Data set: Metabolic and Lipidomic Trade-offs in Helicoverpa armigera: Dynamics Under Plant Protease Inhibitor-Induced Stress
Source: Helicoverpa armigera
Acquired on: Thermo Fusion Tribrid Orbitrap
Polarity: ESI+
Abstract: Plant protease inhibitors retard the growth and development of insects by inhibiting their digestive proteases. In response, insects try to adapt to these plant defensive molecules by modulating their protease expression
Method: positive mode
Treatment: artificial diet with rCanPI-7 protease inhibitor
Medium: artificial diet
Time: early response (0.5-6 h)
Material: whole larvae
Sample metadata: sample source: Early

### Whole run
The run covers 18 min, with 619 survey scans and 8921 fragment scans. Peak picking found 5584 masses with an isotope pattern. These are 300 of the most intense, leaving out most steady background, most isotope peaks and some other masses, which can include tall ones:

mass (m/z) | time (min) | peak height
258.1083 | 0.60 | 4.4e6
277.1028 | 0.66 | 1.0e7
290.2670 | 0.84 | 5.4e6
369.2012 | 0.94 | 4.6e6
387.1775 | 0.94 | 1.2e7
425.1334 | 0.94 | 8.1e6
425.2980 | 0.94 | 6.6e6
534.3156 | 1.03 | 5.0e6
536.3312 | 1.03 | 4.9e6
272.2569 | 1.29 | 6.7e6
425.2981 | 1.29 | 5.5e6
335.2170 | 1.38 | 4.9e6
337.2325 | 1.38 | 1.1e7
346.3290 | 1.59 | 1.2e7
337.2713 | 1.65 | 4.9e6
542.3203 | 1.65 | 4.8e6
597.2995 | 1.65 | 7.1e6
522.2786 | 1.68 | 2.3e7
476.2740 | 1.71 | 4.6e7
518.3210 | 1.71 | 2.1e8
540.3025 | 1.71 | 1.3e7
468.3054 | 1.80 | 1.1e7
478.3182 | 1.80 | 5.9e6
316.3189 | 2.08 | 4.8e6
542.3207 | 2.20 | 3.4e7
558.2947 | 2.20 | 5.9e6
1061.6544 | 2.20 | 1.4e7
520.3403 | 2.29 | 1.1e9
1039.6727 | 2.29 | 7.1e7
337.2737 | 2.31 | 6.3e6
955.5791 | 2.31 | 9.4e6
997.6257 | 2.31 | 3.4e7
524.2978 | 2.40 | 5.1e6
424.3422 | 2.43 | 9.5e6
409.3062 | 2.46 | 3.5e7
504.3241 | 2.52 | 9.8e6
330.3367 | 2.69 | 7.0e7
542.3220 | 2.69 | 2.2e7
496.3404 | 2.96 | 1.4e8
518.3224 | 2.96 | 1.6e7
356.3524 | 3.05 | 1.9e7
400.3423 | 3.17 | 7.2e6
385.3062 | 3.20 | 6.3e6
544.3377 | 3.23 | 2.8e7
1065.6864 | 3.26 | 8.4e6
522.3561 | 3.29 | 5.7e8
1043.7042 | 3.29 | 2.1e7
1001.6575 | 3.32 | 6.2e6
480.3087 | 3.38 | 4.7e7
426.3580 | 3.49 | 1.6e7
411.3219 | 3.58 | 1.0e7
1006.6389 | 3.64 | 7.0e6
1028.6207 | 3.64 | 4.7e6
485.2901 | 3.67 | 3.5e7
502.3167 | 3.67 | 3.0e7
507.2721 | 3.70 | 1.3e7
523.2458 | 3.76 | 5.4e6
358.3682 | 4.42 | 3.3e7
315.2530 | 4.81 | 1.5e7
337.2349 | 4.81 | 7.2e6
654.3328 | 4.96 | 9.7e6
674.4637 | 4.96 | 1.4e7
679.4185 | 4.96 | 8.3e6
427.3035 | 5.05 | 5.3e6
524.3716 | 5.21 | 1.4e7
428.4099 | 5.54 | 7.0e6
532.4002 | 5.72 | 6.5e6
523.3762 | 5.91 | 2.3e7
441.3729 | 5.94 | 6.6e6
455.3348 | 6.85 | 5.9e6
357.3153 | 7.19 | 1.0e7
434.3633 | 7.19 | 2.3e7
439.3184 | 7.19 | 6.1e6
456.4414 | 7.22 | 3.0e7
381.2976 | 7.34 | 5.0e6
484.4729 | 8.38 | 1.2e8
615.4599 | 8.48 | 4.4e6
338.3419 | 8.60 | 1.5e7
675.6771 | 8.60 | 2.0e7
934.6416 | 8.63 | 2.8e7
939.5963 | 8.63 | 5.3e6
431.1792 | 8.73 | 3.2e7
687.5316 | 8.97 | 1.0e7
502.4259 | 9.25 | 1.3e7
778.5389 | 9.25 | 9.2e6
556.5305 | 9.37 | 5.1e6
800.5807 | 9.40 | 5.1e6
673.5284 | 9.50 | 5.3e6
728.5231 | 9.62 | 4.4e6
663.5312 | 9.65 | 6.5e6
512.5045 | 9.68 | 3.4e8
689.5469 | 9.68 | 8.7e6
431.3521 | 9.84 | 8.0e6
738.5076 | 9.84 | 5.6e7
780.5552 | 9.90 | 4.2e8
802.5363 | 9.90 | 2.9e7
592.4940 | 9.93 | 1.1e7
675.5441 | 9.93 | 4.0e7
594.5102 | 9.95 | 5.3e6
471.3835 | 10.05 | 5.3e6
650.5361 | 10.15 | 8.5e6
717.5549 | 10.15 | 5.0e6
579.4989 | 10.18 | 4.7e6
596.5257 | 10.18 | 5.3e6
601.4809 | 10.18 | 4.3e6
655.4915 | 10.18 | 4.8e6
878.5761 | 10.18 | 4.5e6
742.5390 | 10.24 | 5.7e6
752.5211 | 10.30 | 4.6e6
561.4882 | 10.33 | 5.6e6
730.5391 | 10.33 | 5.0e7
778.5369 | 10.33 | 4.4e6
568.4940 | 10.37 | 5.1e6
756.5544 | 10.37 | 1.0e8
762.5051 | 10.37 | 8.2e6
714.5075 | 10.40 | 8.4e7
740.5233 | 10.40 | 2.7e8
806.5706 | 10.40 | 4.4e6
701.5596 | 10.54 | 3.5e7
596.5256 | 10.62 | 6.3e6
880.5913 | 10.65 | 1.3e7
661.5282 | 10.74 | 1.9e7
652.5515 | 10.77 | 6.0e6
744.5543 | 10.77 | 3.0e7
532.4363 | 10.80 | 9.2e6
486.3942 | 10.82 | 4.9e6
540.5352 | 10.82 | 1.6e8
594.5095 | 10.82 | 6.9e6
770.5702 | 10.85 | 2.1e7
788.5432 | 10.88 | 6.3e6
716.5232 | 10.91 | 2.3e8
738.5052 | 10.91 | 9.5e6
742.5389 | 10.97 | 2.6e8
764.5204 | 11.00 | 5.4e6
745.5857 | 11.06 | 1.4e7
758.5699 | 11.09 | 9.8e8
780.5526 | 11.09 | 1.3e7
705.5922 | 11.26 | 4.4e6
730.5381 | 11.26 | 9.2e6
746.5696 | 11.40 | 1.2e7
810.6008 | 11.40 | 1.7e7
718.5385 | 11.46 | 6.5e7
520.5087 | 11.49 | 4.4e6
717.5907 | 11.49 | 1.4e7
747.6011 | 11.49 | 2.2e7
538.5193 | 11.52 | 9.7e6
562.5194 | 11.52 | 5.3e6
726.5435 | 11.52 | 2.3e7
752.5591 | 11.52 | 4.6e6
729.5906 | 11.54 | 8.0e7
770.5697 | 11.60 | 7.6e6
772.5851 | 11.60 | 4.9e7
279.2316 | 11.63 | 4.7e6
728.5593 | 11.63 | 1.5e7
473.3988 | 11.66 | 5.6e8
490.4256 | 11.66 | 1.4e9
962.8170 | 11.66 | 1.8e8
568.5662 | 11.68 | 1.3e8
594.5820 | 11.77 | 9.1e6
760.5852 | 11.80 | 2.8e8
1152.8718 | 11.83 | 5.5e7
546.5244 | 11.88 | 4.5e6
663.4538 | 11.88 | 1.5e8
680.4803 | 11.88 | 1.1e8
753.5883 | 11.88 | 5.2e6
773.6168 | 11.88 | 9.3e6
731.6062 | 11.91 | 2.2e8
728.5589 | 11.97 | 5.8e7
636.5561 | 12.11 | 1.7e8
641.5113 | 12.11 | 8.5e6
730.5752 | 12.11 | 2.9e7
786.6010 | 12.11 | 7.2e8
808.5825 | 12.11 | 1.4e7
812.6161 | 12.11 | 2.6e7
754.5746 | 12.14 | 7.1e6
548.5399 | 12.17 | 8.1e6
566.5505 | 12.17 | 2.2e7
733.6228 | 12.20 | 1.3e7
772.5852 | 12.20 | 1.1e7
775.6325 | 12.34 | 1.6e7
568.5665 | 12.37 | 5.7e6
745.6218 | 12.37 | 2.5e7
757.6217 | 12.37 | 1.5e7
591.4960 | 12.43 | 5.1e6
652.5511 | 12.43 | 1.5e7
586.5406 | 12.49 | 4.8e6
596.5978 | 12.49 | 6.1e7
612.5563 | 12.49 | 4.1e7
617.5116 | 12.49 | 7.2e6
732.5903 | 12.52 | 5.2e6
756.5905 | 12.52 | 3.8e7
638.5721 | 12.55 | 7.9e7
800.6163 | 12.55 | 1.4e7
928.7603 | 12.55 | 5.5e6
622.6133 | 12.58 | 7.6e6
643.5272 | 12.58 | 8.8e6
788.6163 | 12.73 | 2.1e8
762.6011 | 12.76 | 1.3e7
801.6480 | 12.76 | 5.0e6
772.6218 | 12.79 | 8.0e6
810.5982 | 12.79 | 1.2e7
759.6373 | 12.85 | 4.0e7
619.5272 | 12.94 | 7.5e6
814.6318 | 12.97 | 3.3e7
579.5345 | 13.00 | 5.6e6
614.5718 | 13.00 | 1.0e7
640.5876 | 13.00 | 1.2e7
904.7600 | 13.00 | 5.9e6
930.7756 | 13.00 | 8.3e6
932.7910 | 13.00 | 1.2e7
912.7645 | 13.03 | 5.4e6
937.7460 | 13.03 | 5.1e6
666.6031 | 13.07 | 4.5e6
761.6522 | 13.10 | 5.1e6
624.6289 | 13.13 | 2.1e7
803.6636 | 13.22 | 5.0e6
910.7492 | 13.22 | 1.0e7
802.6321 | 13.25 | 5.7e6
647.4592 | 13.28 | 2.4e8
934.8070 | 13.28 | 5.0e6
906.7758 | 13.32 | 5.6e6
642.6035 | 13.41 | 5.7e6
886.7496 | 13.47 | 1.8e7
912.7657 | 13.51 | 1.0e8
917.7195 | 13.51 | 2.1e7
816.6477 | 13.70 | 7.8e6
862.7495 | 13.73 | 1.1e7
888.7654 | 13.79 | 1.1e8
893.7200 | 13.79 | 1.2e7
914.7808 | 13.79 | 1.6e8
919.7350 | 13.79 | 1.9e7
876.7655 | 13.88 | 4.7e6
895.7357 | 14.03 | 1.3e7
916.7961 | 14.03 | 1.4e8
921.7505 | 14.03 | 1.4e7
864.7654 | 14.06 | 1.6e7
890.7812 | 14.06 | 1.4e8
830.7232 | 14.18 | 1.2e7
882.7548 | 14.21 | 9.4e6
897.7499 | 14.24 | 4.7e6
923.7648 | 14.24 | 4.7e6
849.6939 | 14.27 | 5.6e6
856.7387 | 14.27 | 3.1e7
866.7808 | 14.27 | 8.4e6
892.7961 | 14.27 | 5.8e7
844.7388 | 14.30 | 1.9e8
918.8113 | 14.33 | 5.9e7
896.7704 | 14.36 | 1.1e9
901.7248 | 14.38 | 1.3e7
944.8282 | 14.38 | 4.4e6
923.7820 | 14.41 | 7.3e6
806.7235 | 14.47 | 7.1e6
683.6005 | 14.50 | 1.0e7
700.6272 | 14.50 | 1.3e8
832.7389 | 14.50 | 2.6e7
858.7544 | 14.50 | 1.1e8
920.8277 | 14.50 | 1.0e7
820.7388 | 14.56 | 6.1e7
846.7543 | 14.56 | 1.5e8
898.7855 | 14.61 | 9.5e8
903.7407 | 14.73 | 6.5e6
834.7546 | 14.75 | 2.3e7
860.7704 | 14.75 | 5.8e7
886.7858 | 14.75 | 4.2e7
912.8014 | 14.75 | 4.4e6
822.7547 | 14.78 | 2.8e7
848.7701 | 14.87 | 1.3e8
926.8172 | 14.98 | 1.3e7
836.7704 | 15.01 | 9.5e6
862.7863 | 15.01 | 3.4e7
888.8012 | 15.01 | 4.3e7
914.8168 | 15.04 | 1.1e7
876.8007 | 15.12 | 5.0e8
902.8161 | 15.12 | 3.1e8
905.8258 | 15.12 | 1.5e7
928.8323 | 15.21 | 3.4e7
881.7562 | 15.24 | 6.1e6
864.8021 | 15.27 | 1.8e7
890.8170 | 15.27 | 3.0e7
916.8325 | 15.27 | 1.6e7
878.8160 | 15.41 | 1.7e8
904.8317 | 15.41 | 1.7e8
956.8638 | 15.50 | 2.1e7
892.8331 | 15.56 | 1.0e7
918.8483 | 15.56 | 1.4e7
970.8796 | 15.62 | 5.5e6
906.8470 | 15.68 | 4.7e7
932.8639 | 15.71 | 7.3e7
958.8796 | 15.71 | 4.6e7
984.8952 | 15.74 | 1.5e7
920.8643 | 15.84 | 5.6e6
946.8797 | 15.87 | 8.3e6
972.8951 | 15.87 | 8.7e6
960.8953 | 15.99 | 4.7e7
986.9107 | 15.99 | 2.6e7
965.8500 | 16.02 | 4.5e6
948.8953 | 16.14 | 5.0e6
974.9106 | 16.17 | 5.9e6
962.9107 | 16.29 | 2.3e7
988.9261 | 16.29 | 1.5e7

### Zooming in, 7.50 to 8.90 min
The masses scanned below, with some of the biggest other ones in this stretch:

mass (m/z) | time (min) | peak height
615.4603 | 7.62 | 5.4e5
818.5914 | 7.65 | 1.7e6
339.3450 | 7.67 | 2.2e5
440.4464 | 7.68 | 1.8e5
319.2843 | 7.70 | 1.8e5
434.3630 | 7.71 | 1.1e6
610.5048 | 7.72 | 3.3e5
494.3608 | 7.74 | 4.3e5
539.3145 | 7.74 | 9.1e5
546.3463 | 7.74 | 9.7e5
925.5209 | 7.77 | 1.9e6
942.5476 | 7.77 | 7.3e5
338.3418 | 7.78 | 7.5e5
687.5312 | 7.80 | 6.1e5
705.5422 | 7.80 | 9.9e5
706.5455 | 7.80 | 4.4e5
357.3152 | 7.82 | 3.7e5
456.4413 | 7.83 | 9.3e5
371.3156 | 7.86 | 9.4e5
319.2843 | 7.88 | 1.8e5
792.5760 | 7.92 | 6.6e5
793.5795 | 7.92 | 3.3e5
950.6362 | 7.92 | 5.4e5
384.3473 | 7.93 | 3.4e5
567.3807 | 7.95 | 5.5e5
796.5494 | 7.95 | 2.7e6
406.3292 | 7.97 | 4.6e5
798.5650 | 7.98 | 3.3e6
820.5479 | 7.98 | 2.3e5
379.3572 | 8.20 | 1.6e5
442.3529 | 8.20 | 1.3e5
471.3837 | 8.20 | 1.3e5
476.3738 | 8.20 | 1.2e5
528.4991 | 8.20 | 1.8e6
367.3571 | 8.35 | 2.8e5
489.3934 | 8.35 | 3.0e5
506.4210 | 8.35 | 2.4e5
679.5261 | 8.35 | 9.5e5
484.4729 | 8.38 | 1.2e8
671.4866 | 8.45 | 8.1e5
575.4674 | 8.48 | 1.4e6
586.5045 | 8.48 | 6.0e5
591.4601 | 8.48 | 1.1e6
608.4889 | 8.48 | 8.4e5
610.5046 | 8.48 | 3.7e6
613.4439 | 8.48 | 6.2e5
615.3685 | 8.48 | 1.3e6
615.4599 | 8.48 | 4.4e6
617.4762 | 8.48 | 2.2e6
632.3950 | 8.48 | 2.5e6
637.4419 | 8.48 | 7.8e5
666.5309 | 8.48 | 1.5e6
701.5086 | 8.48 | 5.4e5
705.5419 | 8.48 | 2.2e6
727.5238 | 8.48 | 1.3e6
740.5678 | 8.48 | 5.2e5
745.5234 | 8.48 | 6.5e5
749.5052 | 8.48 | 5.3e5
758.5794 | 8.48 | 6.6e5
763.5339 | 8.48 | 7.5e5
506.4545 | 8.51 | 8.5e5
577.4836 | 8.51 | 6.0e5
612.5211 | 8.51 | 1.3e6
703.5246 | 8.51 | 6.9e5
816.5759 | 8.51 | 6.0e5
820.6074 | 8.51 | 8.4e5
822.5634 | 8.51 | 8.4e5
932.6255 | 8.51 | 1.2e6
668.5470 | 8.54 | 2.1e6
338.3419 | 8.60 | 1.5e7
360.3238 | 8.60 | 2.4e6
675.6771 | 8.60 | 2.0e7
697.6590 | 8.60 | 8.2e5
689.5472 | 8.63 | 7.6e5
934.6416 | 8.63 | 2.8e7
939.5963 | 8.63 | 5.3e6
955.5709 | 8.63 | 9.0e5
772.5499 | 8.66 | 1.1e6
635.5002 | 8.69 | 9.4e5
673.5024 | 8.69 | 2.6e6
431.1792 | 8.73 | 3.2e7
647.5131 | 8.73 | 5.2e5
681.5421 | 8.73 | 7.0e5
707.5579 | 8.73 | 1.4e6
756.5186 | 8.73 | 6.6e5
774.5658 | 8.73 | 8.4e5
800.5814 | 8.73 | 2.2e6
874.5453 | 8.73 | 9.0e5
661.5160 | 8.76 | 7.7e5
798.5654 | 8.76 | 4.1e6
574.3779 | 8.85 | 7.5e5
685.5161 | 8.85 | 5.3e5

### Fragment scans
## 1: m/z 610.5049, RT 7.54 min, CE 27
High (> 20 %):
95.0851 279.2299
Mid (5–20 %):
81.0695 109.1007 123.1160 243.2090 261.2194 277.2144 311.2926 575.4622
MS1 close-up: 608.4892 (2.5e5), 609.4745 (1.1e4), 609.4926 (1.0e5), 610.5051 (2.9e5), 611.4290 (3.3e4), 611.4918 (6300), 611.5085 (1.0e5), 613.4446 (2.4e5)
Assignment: Ion formula probably C36H68NO6+.
Peaks: m/z 81.0695 C6H9+; m/z 95.0851 C7H11+; m/z 109.1007 C8H13+; m/z 123.1160 C9H15+; m/z 243.2090 C18H27+; m/z 261.2194 C18H29O+; m/z 277.2144 C18H29O2+; m/z 279.2299 C18H31O2+; m/z 311.2926 C20H39O2+; m/z 575.4622 C36H63O5+ (H2O + NH3 lost)

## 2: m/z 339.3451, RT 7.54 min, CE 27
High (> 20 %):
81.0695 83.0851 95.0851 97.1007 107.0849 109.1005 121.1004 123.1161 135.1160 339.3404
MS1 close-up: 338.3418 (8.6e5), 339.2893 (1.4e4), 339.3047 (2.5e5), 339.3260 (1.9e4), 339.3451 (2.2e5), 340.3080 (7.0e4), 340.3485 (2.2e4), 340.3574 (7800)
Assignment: Tentatively the lipid FA 22:1 amide (C22H43NO, [M+H]+). What was isolated is the M+1 isotope of that ion. The spectrum may be mixed.

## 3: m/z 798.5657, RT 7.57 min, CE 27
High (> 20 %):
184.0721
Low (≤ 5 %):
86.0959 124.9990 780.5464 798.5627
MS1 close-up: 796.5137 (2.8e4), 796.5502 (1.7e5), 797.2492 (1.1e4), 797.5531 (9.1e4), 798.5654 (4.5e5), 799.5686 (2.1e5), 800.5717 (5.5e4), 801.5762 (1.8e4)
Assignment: [M+H]+ of PC 36:4;O, C44H80NO9P.
Peaks: m/z 184.0721 C5H15NO4P+; m/z 798.5627 C44H81NO9P+ precursor

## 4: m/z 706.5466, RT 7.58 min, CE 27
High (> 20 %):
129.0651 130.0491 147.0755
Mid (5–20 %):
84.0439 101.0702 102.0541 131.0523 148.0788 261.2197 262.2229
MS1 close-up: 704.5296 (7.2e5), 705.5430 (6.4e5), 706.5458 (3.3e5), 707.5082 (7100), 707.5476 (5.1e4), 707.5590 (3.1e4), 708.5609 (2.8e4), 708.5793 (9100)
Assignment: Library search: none. Formula: undetermined. Small ions: 147.0755 C5H11N2O3+, 130.0491 C5H8NO3+, 129.0651 C5H9N2O2+, 102.0541 C4H8NO2+, 101.0702 C4H9N2O+, 84.0439 C4H6NO+. Possible markers: 84.0439 (glutamate or glutamine fragment).

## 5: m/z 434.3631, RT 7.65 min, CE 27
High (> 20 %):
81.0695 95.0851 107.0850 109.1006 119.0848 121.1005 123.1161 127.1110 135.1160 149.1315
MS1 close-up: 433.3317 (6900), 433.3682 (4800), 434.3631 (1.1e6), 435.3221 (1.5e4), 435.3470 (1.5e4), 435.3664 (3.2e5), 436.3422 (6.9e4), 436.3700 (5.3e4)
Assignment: Ion C27H48NO3+, likely [M+NH4]+ of C27H44O3; structure open. Likely class: Prenol lipids.
Peaks: m/z 81.0695 C6H9+; m/z 95.0851 C7H11+; m/z 107.0850 C8H11+; m/z 109.1006 C8H13+; m/z 119.0848 C9H11+; m/z 121.1005 C9H13+; m/z 123.1161 C9H15+; m/z 127.1110 C8H15O+; m/z 135.1160 C10H15+; m/z 149.1315 C11H17+
Possible structures for C27H44O3 [M+NH4]+ (probability): Secalciferol, C=C1CCC(O)CC1=CC=C1CCCC2(C)C1CCC2C(C)CCC(O)C(C)(C)O: 0.11; something else: 0.89

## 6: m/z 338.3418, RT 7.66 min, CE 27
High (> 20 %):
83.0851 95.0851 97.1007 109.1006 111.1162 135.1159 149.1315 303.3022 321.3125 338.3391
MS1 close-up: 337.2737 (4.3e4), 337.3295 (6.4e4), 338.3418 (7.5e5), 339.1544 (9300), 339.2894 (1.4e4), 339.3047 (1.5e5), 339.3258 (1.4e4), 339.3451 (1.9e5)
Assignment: Ion formula C22H44NO+; adduct and structure open. Likely class: Fatty Acyls.
Peaks: m/z 83.0851 C6H11+; m/z 95.0851 C7H11+; m/z 97.1007 C7H13+; m/z 109.1006 C8H13+; m/z 111.1162 C8H15+; m/z 135.1159 C10H15+; m/z 149.1315 C11H17+; m/z 303.3022 C22H39+ (H2O + NH3 lost); m/z 321.3125 C22H41O+ (NH3 lost); m/z 338.3391 C22H44NO+ precursor

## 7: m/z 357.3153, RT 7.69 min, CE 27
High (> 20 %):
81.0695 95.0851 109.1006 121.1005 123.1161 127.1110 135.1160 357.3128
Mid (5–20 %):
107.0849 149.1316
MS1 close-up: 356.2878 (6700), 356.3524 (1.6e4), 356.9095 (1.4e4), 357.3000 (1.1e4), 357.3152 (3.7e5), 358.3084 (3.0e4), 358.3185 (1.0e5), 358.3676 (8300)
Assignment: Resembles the [M+H-H2O]+ spectrum of 24(S)-hydroxycholesterol (CC(C)C(O)CCC(C)C1CCC2C3CC=C4CC(O)CCC4(C)C3CCC12C, m/z 385.3465); the precursor differs by -C2H4. Ion formula C25H41O+. The formula is firmer than the structure.
Peaks: m/z 81.0695 C6H9+; m/z 95.0851 C7H11+; m/z 107.0849 C8H11+; m/z 109.1006 C8H13+; m/z 121.1005 C9H13+; m/z 123.1161 C9H15+; m/z 127.1110 C8H15O+; m/z 135.1160 C10H15+; m/z 149.1316 C11H17+; m/z 357.3128 C25H41O+ precursor

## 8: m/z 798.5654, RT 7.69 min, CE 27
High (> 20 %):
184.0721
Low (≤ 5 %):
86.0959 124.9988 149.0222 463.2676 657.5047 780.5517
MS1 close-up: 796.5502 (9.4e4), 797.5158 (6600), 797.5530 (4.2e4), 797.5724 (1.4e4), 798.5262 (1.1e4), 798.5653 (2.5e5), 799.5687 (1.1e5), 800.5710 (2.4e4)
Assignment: [M+H]+ of PC 36:4;O, C44H80NO9P.
Peaks: m/z 184.0721 C5H15NO4P+

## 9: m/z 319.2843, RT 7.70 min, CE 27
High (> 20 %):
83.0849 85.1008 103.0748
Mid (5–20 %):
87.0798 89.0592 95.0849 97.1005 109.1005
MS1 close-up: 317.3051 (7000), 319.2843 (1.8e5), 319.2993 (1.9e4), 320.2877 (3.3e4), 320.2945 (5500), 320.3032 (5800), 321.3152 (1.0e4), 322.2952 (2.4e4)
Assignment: Ion C18H39O4+, likely [M+H]+ of C18H38O4; structure open. Likely class: Organooxygen compounds.
Peaks: m/z 83.0849 C6H11+; m/z 85.1008 C6H13+; m/z 87.0798 C5H11O+; m/z 95.0849 C7H11+; m/z 97.1005 C7H13+; m/z 103.0748 C5H11O2+; m/z 109.1005 C8H13+
Possible structures for C18H38O4 [M+H]+ (probability): 1-[2-[2-(2-methoxyethoxy)ethoxy]ethoxy]undecane, CCCCCCCCCCCOCCOCCOCCOC: 0.11; something else: 0.89

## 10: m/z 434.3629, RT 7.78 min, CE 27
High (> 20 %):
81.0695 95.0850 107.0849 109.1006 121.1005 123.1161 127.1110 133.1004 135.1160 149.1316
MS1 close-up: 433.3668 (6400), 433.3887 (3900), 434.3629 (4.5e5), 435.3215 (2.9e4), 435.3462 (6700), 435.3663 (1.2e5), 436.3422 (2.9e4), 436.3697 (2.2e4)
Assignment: Ion C27H48NO3+, likely [M+NH4]+ of C27H44O3; structure open. Likely class: Prenol lipids.
Peaks: m/z 81.0695 C6H9+; m/z 95.0850 C7H11+; m/z 107.0849 C8H11+; m/z 109.1006 C8H13+; m/z 121.1005 C9H13+; m/z 123.1161 C9H15+; m/z 127.1110 C8H15O+; m/z 133.1004 C10H13+; m/z 135.1160 C10H15+; m/z 149.1316 C11H17+
Possible structures for C27H44O3 [M+NH4]+ (probability): Secalciferol, C=C1CCC(O)CC1=CC=C1CCCC2(C)C1CCC2C(C)CCC(O)C(C)(C)O: 0.11; something else: 0.89

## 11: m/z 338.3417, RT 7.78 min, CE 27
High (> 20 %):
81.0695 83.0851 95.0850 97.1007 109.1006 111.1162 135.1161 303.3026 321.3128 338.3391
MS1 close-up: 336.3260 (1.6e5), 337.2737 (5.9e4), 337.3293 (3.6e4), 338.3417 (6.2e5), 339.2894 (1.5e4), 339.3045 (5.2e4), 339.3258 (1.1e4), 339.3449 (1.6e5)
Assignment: Lipid FA 22:1 amide (C22H43NO, [M+H]+), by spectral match. Belongs to fatty acid amide.
Peaks: m/z 81.0695 C6H9+; m/z 83.0851 C6H11+; m/z 95.0850 C7H11+; m/z 97.1007 C7H13+; m/z 109.1006 C8H13+; m/z 111.1162 C8H15+; m/z 135.1161 C10H15+; m/z 303.3026 C22H39+ (H2O + NH3 lost); m/z 321.3128 C22H41O+ (NH3 lost); m/z 338.3391 C22H44NO+ precursor

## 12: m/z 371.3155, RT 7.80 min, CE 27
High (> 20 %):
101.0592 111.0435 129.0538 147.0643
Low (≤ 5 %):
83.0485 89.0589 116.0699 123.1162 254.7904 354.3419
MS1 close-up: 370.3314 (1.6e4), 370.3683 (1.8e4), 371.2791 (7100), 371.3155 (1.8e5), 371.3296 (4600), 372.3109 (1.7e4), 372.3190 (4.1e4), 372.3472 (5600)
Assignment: Di(2-ethylhexyl) adipate, C22H42O4, [M+H]+, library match (level 2). SMILES CCCCC(CC)COC(=O)CCCCC(=O)OCC(CC)CCCC. Belongs to Lipids and lipid-like molecules / Fatty Acyls.
Peaks: m/z 83.0485 C5H7O+; m/z 101.0592 C5H9O2+; m/z 111.0435 C6H7O2+; m/z 129.0538 C6H9O3+; m/z 147.0643 C6H11O4+

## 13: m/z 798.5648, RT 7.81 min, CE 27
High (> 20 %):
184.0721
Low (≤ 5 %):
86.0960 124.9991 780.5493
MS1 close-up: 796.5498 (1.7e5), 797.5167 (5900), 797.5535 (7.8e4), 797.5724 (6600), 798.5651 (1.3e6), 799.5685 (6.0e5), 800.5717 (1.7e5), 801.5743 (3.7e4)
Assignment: [M+H]+ of PC 36:4;O, C44H80NO9P.
Peaks: m/z 184.0721 C5H15NO4P+

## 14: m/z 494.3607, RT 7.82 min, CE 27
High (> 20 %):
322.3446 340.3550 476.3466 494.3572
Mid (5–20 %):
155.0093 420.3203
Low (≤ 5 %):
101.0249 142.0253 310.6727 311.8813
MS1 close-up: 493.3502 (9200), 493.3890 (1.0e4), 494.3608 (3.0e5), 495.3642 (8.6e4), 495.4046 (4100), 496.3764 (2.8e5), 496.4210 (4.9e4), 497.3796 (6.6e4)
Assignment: [M+H]+ of LPE O-20:1, C25H52NO6P.
Peaks: m/z 155.0093 C3H8O5P+; m/z 322.3446 C22H44N+ (C3H9O6P lost); m/z 340.3550 C22H46NO+ (C3H7O5P lost); m/z 420.3203 C22H47NO4P+ (C3H6O2 lost); m/z 476.3466 C25H51NO5P+ (H2O lost); m/z 494.3572 C25H53NO6P+ precursor

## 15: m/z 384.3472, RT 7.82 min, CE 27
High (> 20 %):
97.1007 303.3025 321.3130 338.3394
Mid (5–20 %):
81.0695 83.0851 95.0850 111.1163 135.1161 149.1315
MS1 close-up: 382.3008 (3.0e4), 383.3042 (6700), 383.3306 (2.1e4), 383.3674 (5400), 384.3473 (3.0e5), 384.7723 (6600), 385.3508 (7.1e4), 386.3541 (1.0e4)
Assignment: Ion C23H46NO3+, likely [M+H]+ of C23H45NO3; structure open.
Peaks: m/z 81.0695 C6H9+; m/z 83.0851 C6H11+; m/z 95.0850 C7H11+; m/z 97.1007 C7H13+; m/z 111.1163 C8H15+; m/z 135.1161 C10H15+; m/z 149.1315 C11H17+; m/z 303.3025 C22H39+; m/z 321.3130 C22H41O+ (CH5NO2 lost); m/z 338.3394 C22H44NO+ (CH2O2 lost)
Possible structures for C23H45NO3 [M+H]+ (probability): 23-amino-23-oxotricosanoic acid, NC(=O)CCCCCCCCCCCCCCCCCCCCCC(=O)O: 0.13; something else: 0.87

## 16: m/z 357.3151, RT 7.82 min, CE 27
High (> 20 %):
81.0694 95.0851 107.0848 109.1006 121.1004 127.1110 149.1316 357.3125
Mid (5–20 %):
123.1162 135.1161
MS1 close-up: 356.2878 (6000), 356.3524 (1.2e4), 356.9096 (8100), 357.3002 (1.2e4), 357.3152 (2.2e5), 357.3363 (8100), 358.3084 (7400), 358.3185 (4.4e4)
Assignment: Ion formula C25H41O+; adduct and structure open.
Peaks: m/z 81.0694 C6H9+; m/z 95.0851 C7H11+; m/z 107.0848 C8H11+; m/z 109.1006 C8H13+; m/z 121.1004 C9H13+; m/z 123.1162 C9H15+; m/z 127.1110 C8H15O+; m/z 135.1161 C10H15+; m/z 149.1316 C11H17+; m/z 357.3125 C25H41O+ precursor

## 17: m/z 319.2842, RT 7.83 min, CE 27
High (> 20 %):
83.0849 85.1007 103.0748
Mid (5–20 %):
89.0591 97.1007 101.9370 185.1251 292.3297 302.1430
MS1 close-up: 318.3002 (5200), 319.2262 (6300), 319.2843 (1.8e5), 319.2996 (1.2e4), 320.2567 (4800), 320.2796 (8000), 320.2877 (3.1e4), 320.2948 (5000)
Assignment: Ion C18H39O4+, likely [M+H]+ of C18H38O4; structure open. Likely class: Organooxygen compounds.
Peaks: m/z 83.0849 C6H11+; m/z 85.1007 C6H13+; m/z 97.1007 C7H13+; m/z 103.0748 C5H11O2+
Possible structures for C18H38O4 [M+H]+ (probability): 1-[2-[2-(2-methoxyethoxy)ethoxy]ethoxy]undecane, CCCCCCCCCCCOCCOCCOCCOC: 0.11; something else: 0.89

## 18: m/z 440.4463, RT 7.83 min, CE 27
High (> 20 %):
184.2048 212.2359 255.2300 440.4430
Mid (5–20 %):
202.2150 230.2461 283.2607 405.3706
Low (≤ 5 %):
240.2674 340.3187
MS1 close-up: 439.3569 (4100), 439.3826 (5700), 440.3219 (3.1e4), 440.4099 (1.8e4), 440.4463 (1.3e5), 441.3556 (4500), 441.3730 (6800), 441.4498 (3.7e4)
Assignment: Ion formula probably C28H58NO2+. Likely class: Fatty Acyls.
Peaks: m/z 184.2048 C12H26N+; m/z 202.2150 C12H28NO+; m/z 212.2359 C14H30N+; m/z 230.2461 C14H32NO+; m/z 240.2674 C16H34N+; m/z 255.2300 C16H31O2+ (C12H27N lost); m/z 283.2607 C18H35O2+ (C10H23N lost); m/z 340.3187 C21H42NO2+ (C7H16 lost); m/z 440.4430 C28H58NO2+ precursor

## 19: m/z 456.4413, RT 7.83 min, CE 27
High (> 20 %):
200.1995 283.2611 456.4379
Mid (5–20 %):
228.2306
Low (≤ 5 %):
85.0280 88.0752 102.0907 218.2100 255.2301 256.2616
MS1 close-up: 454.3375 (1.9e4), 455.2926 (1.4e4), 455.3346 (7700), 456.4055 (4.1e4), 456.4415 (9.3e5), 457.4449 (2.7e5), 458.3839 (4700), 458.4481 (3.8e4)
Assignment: Formula only (level 4): C28H57NO3, [M+H]+.
Peaks: m/z 200.1995 C12H26NO+; m/z 218.2100 C12H28NO2+; m/z 228.2306 C14H30NO+; m/z 255.2301 C16H31O2+; m/z 283.2611 C18H35O2+ (C10H23NO lost); m/z 456.4379 C28H58NO3+ precursor

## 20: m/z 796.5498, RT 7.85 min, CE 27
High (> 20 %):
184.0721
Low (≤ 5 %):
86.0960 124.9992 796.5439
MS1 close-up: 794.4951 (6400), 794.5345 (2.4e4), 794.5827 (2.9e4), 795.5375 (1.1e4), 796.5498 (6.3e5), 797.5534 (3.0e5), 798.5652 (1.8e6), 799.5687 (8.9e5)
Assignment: Ion C44H79NO9P+, likely [M+H]+ of C44H78NO9P; structure open. Likely class: Glycerophospholipids.
Peaks: m/z 184.0721 C5H15NO4P+; m/z 796.5439 C44H79NO9P+ precursor

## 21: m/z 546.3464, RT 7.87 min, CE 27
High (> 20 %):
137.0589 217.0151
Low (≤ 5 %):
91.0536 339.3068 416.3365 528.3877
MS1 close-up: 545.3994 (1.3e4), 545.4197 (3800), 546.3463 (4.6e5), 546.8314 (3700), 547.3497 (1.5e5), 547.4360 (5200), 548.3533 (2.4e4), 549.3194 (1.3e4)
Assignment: Ion C28H52NO7S+, likely [M+NH4]+ of C28H48O7S; structure open.
Peaks: m/z 137.0589 C8H9O2+; m/z 217.0151 C8H9O5S+

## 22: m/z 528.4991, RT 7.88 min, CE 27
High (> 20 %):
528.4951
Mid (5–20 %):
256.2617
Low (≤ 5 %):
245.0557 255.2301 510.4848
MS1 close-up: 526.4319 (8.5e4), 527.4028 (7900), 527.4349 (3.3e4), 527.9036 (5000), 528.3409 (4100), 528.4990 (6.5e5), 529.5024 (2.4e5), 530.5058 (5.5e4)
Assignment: Ion formula C32H66NO4+; adduct and structure open.
Peaks: m/z 255.2301 C16H31O2+; m/z 256.2617 C16H34NO+; m/z 510.4848 C32H64NO3+ (H2O lost); m/z 528.4951 C32H66NO4+ precursor

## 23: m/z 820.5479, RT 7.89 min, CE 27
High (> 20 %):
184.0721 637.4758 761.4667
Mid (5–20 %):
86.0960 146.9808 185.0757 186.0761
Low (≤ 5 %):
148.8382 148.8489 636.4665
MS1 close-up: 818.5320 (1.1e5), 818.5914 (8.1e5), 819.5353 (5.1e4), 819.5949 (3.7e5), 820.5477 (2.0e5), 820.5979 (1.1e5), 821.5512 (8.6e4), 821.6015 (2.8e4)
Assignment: This mass peaks at the same time as that of scan 3, and together they fit one molecule, C44H80NO9P, as [M+H]+ there and [M+Na]+ here. Tentatively the lipid PC 36:4;O (C44H80NO9P, [M+Na]+). Another ion of the same compound would help confirm this.
Peaks: m/z 86.0960 C5H12N+; m/z 146.9808 C2H5NaO4P+; m/z 761.4667 C41H71NaO9P+ (C3H9N lost)

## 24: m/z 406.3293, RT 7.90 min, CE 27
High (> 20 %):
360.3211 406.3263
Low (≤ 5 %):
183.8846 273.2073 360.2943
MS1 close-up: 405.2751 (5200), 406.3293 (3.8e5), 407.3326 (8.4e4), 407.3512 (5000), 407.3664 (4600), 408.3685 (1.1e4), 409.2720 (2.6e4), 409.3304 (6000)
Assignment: Ion formula C23H45NNaO3+; adduct and structure open.
Peaks: m/z 360.3211 C22H43NNaO+ (CH2O2 lost); m/z 406.3263 C23H45NNaO3+ precursor
Possible structures for C23H45NO3 [M+Na]+ (probability): Serinolamide A, CCCCCCCCCCCCCC=CCCC(=O)N(C)C(CO)COC: 0.26; something else: 0.74

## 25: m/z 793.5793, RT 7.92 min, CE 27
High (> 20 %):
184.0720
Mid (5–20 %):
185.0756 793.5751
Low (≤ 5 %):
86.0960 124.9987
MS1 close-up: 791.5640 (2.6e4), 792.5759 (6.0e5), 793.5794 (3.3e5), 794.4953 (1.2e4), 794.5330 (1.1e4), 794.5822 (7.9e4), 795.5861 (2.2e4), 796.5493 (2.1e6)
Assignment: Likely the lipid PC 34:1;O2 (C42H82NO10P, [M+H]+). What was isolated is the M+1 isotope of that ion.

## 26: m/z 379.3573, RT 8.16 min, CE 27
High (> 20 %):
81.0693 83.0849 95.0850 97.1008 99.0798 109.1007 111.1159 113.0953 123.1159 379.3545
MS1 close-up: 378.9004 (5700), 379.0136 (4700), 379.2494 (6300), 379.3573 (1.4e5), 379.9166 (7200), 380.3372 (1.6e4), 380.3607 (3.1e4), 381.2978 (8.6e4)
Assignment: Ion formula C25H47O2+; adduct and structure open.
Peaks: m/z 81.0693 C6H9+; m/z 83.0849 C6H11+; m/z 95.0850 C7H11+; m/z 97.1008 C7H13+; m/z 99.0798 C6H11O+; m/z 109.1007 C8H13+; m/z 111.1159 C8H15+; m/z 113.0953 C7H13O+; m/z 123.1159 C9H15+; m/z 379.3545 C25H47O2+ precursor

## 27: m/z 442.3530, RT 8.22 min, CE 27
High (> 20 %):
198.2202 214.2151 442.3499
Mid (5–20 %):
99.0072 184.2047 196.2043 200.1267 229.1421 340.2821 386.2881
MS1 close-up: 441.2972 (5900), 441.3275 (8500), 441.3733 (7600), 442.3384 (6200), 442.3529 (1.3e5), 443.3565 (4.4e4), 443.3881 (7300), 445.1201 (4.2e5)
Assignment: Ion formula probably C25H48NO5+.
Peaks: m/z 99.0072 C4H3O3+; m/z 184.2047 C12H26N+; m/z 196.2043 C13H26N+; m/z 198.2202 C13H28N+; m/z 200.1267 C10H18NO3+; m/z 214.2151 C13H28NO+; m/z 229.1421 C12H21O4+; m/z 340.2821 C20H38NO3+ (C5H10O2 lost); m/z 386.2881 C21H40NO5+ (C4H8 lost); m/z 442.3499 C25H48NO5+ precursor

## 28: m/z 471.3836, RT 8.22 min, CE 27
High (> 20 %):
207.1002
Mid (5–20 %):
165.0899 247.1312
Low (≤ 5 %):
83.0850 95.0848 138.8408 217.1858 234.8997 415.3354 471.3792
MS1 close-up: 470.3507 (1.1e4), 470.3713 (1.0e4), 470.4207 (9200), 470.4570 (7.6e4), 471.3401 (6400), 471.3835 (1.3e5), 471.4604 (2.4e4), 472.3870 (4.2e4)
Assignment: Ion formula C31H51O3+; adduct and structure open. Likely class: Prenol lipids.
Peaks: m/z 165.0899 C10H13O2+; m/z 207.1002 C12H15O3+; m/z 247.1312 C15H19O3+; m/z 471.3792 C31H51O3+ precursor

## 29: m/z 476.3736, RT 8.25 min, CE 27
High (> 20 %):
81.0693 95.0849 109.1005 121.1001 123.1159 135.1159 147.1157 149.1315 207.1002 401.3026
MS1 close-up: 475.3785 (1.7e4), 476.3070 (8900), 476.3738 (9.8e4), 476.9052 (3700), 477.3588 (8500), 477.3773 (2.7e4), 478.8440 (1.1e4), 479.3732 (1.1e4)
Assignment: Ion formula C29H50NO4+; adduct and structure open.
Peaks: m/z 81.0693 C6H9+; m/z 95.0849 C7H11+; m/z 109.1005 C8H13+; m/z 121.1001 C9H13+; m/z 123.1159 C9H15+; m/z 135.1159 C10H15+; m/z 147.1157 C11H15+; m/z 149.1315 C11H17+; m/z 207.1002 C12H15O3+; m/z 401.3026 C26H41O3+ (C3H9NO lost)
Possible structures for C29H46O4 [M+NH4]+ (probability): CC(=O)OCC=C(C)CCC=C(CCC=C(C)CCC=C(C)CCC=C(C)C)COC(C)=O: 0.20; CC(=O)OCC1C(C)=CCC2C1(C)CCC1C3(C)CCCC(C)(C)C3C(OC(C)=O)CC21C: 0.04; CC(C)=CCCC(C)=CCCC(C)=CCC(C=C(C)CCC=C(C)C)OC(=O)CCC(=O)O: 0.03; something else: 0.73

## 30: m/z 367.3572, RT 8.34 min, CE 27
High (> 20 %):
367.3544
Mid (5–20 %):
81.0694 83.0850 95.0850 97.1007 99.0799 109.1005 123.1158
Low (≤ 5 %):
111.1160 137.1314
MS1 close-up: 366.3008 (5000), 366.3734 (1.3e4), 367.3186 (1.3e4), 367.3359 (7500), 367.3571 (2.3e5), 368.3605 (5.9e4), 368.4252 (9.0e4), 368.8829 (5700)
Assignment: Ion formula C24H47O2+; adduct and structure open.
Peaks: m/z 81.0694 C6H9+; m/z 83.0850 C6H11+; m/z 95.0850 C7H11+; m/z 97.1007 C7H13+; m/z 99.0799 C6H11O+; m/z 109.1005 C8H13+; m/z 111.1160 C8H15+; m/z 123.1158 C9H15+; m/z 137.1314 C10H17+; m/z 367.3544 C24H47O2+ precursor

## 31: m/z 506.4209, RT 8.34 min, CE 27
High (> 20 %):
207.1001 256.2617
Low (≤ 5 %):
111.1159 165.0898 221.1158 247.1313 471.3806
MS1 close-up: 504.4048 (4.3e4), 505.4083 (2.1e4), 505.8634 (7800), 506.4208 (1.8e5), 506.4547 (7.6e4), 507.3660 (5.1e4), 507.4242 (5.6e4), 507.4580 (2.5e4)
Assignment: Ion formula C31H56NO4+; adduct and structure open.
Peaks: m/z 207.1001 C12H15O3+; m/z 256.2617 C16H34NO+

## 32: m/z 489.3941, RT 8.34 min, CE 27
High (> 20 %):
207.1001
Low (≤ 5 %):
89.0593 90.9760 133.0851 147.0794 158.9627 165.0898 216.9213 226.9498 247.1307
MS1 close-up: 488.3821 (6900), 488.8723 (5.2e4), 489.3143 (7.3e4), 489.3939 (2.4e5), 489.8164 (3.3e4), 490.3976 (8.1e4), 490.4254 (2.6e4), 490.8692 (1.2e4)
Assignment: Ion formula C31H53O4+; adduct and structure open. Likely class: Prenol lipids.
Peaks: m/z 165.0898 C10H13O2+; m/z 207.1001 C12H15O3+

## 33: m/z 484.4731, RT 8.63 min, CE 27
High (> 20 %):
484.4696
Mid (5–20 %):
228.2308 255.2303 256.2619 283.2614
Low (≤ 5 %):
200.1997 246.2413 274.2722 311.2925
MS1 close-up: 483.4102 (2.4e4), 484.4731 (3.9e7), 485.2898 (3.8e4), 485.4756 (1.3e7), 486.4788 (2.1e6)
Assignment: Ion formula probably C30H62NO3+.
Peaks: m/z 200.1997 C12H26NO+; m/z 228.2308 C14H30NO+; m/z 255.2303 C16H31O2+; m/z 256.2619 C16H34NO+; m/z 283.2614 C18H35O2+; m/z 311.2925 C20H39O2+ (C10H23NO lost); m/z 484.4696 C30H62NO3+ precursor

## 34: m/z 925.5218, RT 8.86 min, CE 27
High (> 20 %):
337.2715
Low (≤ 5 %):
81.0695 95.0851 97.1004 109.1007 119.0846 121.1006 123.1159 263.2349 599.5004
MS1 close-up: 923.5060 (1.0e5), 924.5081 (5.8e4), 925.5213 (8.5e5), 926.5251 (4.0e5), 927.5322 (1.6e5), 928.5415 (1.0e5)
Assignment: Likely DLCL 36:4, CCCCCC=CC=CCCCCCCCCC(=O)OCC(O)COP(=O)(O)OCC(O)COP(=O)(O)OCC(O)COC(=O)CCCCCCCCC=CC=CCCCCC or a close isomer (C45H82O15P2, [M+H]+). Likely class: Glycerophospholipids.
Peaks: m/z 81.0695 C6H9+; m/z 95.0851 C7H11+; m/z 337.2715 C21H37O3+; m/z 599.5004 C39H67O4+
Possible structures for C45H82O15P2 [M+H]+ (probability): DLCL 36:4, CCCCCC=CC=CCCCCCCCCC(=O)OCC(O)COP(=O)(O)OCC(O)COP(=O)(O)OCC(O)COC(=O)CCCCCCCCC=CC=CCCCCC: 0.40; something else: 0.60

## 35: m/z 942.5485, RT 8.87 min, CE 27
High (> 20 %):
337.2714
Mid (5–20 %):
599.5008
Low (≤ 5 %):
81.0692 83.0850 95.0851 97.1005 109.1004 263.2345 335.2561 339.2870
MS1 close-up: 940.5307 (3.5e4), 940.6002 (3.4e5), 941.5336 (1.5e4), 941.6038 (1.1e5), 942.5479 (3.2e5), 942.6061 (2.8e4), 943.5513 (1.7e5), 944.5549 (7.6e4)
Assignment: Appears at about the same time as scan 34, and together they fit one molecule, C45H82O15P2, as [M+H]+ there and [M+NH4]+ here. The ion is then C45H86NO15P2+.
Peaks: m/z 337.2714 C21H37O3+; m/z 599.5008 C39H67O4+

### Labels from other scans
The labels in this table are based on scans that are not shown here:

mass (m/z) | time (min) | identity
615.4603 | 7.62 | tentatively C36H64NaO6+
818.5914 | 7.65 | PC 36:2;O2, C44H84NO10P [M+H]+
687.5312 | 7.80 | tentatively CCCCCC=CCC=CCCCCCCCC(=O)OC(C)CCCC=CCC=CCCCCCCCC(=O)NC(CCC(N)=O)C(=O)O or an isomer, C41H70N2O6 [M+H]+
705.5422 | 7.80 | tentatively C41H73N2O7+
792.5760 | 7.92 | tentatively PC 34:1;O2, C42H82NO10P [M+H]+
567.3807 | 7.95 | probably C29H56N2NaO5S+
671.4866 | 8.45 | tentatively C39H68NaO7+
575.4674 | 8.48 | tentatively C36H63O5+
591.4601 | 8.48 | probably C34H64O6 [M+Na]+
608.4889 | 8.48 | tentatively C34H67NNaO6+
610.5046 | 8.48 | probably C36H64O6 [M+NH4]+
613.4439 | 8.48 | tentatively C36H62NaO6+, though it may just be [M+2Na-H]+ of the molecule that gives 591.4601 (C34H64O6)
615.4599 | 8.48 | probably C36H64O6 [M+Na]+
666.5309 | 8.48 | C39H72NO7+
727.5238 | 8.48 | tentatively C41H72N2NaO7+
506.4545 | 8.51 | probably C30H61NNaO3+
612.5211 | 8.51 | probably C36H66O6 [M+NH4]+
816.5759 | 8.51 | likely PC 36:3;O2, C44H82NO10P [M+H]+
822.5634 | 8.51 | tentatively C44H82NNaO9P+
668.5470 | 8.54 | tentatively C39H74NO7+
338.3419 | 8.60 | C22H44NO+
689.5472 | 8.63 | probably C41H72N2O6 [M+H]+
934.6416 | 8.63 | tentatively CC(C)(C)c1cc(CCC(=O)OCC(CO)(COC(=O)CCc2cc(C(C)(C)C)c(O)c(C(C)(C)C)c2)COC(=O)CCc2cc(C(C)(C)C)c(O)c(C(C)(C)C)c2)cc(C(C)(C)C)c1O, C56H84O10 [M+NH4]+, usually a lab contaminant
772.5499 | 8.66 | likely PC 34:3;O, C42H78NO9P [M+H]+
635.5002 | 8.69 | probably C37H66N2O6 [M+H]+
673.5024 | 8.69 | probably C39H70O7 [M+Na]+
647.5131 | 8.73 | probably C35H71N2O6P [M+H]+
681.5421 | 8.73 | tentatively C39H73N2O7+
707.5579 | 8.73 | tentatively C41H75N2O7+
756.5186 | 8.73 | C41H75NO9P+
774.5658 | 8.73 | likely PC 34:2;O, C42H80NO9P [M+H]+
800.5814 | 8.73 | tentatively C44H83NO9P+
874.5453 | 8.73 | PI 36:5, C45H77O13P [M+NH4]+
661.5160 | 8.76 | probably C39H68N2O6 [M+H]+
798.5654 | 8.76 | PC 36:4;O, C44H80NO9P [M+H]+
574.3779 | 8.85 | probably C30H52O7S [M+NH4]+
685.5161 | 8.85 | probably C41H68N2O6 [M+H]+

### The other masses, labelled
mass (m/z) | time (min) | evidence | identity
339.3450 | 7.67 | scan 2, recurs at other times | perhaps an isotope peak of C22H44NO+ (perhaps background, or a peak's tail)
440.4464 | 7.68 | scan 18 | tentatively C28H58NO2+
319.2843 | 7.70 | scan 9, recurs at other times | probably C18H38O4 [M+H]+ (perhaps background, or a peak's tail)
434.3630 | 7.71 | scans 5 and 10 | probably C27H44O3 [M+NH4]+
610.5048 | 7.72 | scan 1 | tentatively C36H68NO6+
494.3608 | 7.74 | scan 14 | LPE O-20:1, C25H52NO6P [M+H]+
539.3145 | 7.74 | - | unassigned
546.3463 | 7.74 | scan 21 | probably C28H48O7S [M+NH4]+
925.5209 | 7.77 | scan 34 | likely DLCL 36:4 or an isomer, C45H82O15P2 [M+H]+
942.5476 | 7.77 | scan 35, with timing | probably [M+NH4]+ of the molecule that gives 925.5209 (likely DLCL 36:4 or an isomer)
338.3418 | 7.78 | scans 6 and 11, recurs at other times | putatively FA 22:1 amide, C22H43NO [M+H]+, usually a lab contaminant (perhaps background, or a peak's tail)
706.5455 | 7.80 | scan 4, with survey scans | probably an isotope peak of 705.5422
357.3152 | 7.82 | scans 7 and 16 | C25H41O+
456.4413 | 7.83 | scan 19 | probably C28H57NO3 [M+H]+
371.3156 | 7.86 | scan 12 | putatively Di(2-ethylhexyl) adipate, C22H42O4 [M+H]+, usually a lab contaminant
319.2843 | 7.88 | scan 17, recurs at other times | probably C18H38O4 [M+H]+ (perhaps background, or a peak's tail)
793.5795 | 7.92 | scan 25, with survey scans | probably an isotope peak of 792.5760
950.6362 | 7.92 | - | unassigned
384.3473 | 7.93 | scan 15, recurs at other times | probably C23H45NO3 [M+H]+ (perhaps background, or a peak's tail)
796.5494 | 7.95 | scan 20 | probably C44H78NO9P [M+H]+
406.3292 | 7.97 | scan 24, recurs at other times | C23H45NNaO3+ (perhaps background, or a peak's tail)
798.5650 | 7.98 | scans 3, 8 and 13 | PC 36:4;O, C44H80NO9P [M+H]+
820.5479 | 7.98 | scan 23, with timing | probably [M+Na]+ of the molecule that gives 798.5650 (PC 36:4;O)
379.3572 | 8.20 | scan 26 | C25H47O2+
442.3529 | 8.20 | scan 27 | tentatively C25H48NO5+
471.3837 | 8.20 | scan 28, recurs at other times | C31H51O3+ (perhaps background, or a peak's tail)
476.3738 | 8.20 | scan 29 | C29H50NO4+
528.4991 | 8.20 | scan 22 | C32H66NO4+
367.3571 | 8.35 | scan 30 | C24H47O2+
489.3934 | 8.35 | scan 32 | C31H53O4+
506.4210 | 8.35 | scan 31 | C31H56NO4+
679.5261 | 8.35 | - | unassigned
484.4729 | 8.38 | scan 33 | tentatively C30H62NO3+
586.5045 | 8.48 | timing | probably [M+NH4]+ of the molecule that gives 591.4601 (C34H64O6)
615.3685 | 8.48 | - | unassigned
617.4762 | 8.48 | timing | probably [M+Na]+ of the molecule that gives 612.5211 (C36H66O6)
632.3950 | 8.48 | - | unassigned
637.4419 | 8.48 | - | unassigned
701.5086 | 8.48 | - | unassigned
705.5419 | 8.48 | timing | probably [M+H]+ of the molecule that gives 727.5238 (tentatively C41H72N2O7)
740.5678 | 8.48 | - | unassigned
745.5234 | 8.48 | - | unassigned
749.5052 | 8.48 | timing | probably [M+2Na-H]+ of the molecule that gives 727.5238 (tentatively C41H72N2O7)
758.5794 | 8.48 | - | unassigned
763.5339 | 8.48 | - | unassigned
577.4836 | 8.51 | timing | probably [M+H-H2O]+ of the molecule that gives 612.5211 (C36H66O6)
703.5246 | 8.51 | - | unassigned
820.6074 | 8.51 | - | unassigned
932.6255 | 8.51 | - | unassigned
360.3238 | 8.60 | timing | probably [M+Na]+ of the molecule that gives 338.3419 (C22H43NO)
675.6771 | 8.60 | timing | probably [2M+H]+ of the molecule that gives 338.3419 (C22H43NO)
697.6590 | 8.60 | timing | probably [2M+Na]+ of the molecule that gives 338.3419 (C22H43NO)
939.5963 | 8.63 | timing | probably [M+Na]+ of the molecule that gives 934.6416 (C56H84O10), usually a lab contaminant
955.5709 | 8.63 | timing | probably [M+K]+ of the molecule that gives 934.6416 (C56H84O10), usually a lab contaminant
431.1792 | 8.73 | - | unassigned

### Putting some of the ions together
- At 7.77 min, 2 masses probably come from one molecule, likely DLCL 36:4 or an isomer (C45H82O15P2): 925.5209 [M+H]+ and 942.5476 [M+NH4]+.
- At 7.98 min, 2 masses probably come from one molecule, PC 36:4;O (C44H80NO9P): 798.5650 [M+H]+ and 820.5479 [M+Na]+.
- At 8.48 min, 2 masses probably come from one molecule, C34H64O6: 591.4601 [M+Na]+ and 586.5045 [M+NH4]+.
- At 8.48 min, 3 masses probably come from one molecule, C41H72N2O7: 727.5238 [M+Na]+, 705.5419 [M+H]+ and 749.5052 [M+2Na-H]+.
- At 8.51 min, 3 masses probably come from one molecule, C36H66O6: 612.5211 [M+NH4]+, 617.4762 [M+Na]+ and 577.4836 [M+H-H2O]+.
- At 8.60 min, 4 masses probably come from one molecule, C22H43NO: 338.3419 [M+H]+, 360.3238 [M+Na]+, 675.6771 [2M+H]+ and 697.6590 [2M+Na]+.
- At 8.63 min, 3 masses probably come from one molecule, tentatively CC(C)(C)c1cc(CCC(=O)OCC(CO)(COC(=O)CCc2cc(C(C)(C)C)c(O)c(C(C)(C)C)c2)COC(=O)CCc2cc(C(C)(C)C)c(O)c(C(C)(C)C)c2)cc(C(C)(C)C)c1O (C56H84O10), usually a lab contaminant: 934.6416 [M+NH4]+, 939.5963 [M+Na]+ and 955.5709 [M+K]+.